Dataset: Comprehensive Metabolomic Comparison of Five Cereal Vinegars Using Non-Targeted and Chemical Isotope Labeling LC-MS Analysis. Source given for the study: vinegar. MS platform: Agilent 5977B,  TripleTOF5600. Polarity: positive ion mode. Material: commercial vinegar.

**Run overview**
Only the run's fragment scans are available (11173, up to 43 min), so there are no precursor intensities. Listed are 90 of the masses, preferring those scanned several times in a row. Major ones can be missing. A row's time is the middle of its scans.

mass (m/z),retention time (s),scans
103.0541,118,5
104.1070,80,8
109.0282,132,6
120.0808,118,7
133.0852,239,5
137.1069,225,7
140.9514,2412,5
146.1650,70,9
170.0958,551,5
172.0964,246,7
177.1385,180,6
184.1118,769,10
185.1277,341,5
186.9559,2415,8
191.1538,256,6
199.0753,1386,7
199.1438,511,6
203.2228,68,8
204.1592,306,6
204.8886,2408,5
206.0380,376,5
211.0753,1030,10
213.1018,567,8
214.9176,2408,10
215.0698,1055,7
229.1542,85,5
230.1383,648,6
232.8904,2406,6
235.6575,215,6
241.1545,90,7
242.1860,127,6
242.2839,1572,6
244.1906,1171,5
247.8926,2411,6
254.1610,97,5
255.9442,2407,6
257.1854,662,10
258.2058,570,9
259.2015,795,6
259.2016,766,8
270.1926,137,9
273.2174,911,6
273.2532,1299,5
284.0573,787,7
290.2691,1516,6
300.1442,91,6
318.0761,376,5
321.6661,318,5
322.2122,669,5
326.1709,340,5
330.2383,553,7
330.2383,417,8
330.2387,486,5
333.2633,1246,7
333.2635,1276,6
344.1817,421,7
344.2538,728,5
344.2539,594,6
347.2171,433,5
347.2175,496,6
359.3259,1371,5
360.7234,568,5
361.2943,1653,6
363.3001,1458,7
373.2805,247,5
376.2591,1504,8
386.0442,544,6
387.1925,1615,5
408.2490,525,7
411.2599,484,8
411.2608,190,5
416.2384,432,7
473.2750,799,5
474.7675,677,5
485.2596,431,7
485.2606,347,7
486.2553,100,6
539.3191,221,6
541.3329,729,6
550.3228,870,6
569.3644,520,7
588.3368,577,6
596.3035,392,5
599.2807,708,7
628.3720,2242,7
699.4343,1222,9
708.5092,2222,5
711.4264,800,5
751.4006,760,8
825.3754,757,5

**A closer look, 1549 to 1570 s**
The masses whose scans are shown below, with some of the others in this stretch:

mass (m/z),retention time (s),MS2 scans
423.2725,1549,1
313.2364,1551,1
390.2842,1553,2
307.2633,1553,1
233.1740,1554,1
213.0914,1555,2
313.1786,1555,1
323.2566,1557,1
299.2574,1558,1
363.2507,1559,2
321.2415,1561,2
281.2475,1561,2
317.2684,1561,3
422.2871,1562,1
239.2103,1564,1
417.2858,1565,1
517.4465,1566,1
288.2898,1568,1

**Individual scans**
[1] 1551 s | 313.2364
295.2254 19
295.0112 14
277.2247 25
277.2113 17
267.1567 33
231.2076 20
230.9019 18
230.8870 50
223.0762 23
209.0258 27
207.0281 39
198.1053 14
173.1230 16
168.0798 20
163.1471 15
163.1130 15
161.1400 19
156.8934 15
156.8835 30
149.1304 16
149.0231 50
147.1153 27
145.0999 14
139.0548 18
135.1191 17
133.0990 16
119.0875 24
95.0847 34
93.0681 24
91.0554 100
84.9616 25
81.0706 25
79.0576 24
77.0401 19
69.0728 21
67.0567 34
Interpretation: Likely formula C18H32O4 ([M+H]+, ion C18H33O4+). Some main peaks are unassigned, so the spectrum may be mixed.

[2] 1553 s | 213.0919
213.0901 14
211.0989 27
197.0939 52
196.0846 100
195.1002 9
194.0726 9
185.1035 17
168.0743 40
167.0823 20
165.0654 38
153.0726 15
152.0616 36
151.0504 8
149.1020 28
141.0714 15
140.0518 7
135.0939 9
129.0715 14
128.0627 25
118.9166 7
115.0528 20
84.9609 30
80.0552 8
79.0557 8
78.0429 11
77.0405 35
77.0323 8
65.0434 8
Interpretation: Tentative composition C14H13O2+. This spectrum alone may not be enough to confirm it. Some main peaks are unassigned, so the spectrum may be mixed.

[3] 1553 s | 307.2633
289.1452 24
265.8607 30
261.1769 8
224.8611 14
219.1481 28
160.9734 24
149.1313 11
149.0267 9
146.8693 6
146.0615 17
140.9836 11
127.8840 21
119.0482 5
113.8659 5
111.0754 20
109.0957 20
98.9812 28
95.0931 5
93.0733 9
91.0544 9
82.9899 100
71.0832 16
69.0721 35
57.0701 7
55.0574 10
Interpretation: Low-mass fragments fit 91.0544 C7H7+, 57.0701 C4H9+.

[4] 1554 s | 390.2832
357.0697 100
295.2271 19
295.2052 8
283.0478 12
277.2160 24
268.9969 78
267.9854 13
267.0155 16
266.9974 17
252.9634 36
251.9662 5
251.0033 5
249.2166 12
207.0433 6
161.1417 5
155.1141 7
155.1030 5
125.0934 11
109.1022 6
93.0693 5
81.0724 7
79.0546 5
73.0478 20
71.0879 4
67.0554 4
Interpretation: Low-mass fragments fit 109.1022 C8H13+, 79.0546 C6H7+.

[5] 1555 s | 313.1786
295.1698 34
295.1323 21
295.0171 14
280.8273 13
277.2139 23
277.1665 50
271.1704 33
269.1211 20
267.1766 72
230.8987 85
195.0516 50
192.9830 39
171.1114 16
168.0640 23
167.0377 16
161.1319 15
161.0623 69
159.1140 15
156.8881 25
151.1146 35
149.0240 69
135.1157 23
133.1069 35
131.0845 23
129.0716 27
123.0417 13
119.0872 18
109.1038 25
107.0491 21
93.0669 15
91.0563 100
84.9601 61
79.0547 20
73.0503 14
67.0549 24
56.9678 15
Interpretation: Neutral losses: H2O to 295.1698, C2H2O to 271.1704. Low-mass fragments fit 79.0547 C6H7+, 67.0549 C5H7+.

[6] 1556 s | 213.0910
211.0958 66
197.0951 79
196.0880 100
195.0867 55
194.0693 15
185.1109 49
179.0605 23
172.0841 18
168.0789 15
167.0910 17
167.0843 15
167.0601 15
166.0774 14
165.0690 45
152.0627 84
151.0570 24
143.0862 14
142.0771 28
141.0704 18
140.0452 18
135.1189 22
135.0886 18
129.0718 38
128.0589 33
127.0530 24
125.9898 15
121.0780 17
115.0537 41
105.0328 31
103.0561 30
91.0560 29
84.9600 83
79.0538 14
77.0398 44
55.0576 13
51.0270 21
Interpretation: Low-mass fragments fit 143.0862 C11H11+, 141.0704 C11H9+, 79.0538 C6H7+, 77.0398 C6H5+.

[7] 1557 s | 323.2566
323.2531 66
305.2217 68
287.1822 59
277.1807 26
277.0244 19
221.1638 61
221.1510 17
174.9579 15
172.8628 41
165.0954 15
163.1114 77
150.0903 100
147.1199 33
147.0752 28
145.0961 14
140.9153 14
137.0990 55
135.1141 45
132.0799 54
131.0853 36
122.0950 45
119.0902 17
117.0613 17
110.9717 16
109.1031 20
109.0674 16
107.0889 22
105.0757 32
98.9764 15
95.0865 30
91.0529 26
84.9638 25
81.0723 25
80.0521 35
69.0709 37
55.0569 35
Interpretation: Tentative composition C20H35O3+.

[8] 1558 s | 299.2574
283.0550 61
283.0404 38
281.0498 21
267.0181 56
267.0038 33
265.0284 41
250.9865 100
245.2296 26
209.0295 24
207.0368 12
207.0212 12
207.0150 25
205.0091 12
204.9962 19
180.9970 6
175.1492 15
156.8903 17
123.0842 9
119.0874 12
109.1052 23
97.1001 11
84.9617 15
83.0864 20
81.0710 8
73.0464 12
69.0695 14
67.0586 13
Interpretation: Likely formula C18H34O3 ([M+H]+, ion C18H35O3+). Some main peaks are unassigned, so the spectrum may be mixed.

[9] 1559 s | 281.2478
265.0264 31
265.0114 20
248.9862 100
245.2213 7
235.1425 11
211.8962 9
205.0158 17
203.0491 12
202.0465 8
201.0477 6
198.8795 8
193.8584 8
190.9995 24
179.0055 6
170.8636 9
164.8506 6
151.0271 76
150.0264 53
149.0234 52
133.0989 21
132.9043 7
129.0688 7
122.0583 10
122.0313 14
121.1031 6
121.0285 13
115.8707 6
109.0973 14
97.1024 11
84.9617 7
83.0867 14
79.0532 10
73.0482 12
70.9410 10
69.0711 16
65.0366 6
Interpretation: Tentative composition C18H33O2+. This ion alone may not settle the call. Some main peaks are unassigned, so the spectrum may be mixed.

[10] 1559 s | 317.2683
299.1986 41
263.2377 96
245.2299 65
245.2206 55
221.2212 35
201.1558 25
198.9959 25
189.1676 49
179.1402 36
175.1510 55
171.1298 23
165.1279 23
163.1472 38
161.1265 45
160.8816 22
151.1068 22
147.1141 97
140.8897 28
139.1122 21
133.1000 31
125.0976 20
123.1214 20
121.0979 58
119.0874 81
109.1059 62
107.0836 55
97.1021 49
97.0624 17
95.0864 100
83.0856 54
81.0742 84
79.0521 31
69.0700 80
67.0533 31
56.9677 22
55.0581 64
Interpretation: Composition C18H37O4+; not identified further. Some main peaks are unassigned, so the spectrum may be mixed.

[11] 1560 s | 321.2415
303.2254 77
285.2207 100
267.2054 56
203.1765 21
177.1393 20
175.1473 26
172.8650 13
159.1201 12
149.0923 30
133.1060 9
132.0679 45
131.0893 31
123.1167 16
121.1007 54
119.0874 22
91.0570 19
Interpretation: Appears at about the same time as scan 8, and the two masses fit one molecule, C18H34O3, as [M+H]+ there and [M+Na]+ here. Without that clue: Likely formula C20H32O3 ([M+H]+, ion C20H33O3+). Some main peaks are unassigned, so the spectrum may be mixed.

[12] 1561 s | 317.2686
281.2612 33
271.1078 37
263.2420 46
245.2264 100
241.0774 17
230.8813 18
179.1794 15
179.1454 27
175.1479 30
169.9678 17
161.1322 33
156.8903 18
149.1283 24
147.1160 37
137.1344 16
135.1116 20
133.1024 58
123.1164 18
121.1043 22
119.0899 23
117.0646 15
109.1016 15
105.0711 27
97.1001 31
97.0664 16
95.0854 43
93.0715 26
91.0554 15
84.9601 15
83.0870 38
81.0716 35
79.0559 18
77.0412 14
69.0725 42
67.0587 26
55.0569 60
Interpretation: Composition C18H37O4+; not identified further. Some main peaks are unassigned, so the spectrum may be mixed.

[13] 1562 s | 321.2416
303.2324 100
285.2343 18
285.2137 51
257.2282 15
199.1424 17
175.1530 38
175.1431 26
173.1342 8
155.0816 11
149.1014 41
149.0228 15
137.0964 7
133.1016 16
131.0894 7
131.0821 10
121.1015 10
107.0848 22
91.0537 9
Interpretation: Comes out with scan 8, and the two masses fit one molecule, C18H34O3, as [M+H]+ there and [M+Na]+ here. From this scan alone: Composition C20H33O3+; not identified further. Some main peaks are unassigned, so the spectrum may be mixed.

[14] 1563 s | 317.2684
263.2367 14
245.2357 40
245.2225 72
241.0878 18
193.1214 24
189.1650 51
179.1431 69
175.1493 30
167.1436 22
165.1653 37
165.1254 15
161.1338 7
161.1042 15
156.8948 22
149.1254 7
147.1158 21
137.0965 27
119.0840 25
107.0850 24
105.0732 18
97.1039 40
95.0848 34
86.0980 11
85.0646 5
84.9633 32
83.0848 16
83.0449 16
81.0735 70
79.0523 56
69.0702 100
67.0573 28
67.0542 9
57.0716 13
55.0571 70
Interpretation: Neutral losses: 3 H2O to 263.2367. Low-mass fragments fit 83.0848 C6H11+, 69.0702 C5H9+, 67.0542 C5H7+.

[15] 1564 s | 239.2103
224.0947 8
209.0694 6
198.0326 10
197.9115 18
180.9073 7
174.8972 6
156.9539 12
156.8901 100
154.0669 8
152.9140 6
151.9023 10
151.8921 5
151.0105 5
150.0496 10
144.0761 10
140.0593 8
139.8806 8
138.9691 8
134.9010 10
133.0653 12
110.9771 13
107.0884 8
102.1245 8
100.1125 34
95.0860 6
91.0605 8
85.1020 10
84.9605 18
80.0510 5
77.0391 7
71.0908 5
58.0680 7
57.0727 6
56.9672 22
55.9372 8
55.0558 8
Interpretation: Low-mass fragments fit 100.1125 C6H14N+, 85.1020 C6H13+.

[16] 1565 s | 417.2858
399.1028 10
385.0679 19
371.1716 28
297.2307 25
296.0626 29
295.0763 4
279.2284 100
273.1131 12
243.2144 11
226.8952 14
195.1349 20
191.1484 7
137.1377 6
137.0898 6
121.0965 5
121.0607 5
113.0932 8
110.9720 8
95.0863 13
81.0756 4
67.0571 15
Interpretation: Low-mass fragments fit 121.0965 C4H13N2O2+, 95.0863 C7H11+.

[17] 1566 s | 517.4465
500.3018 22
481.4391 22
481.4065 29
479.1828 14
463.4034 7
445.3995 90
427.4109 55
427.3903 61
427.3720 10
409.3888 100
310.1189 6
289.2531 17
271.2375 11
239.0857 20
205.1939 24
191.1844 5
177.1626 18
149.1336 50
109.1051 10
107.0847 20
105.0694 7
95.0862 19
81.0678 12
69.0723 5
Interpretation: Low-mass fragments fit 149.1336 C11H17+, 105.0694 C8H9+, 95.0862 C7H11+.

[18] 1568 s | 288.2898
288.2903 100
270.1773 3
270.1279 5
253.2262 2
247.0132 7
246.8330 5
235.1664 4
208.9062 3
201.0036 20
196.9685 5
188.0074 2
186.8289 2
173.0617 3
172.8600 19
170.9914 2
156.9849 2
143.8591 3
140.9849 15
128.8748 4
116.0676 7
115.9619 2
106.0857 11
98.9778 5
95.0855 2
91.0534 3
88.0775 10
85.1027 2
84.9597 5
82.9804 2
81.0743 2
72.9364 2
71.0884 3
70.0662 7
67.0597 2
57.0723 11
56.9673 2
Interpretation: Tentative composition C17H38NO2+.

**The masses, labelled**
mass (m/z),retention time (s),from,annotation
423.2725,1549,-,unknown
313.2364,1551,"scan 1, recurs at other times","probably C18H32O4 [M+H]+ (the spectrum may be mixed) (perhaps background, or a peak's tail)"
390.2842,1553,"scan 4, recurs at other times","unknown (perhaps background, or a peak's tail)"
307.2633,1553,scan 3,unknown
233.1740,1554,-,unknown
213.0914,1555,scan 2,tentatively C14H13O2+ (the spectrum may be mixed)
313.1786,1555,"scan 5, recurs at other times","unknown (perhaps background, or a peak's tail)"
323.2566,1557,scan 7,tentatively C20H35O3+
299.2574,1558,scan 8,probably C18H34O3 [M+H]+ (the spectrum may be mixed)
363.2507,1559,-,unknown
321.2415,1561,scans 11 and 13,probably C20H32O3 [M+H]+ (the spectrum may be mixed)
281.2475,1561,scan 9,tentatively C18H33O2+ (the spectrum may be mixed)
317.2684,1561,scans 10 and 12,probably C18H37O4+ (the spectrum may be mixed)
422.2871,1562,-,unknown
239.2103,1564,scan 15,unknown
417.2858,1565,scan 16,unknown
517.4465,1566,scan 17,unknown
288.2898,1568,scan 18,tentatively C17H38NO2+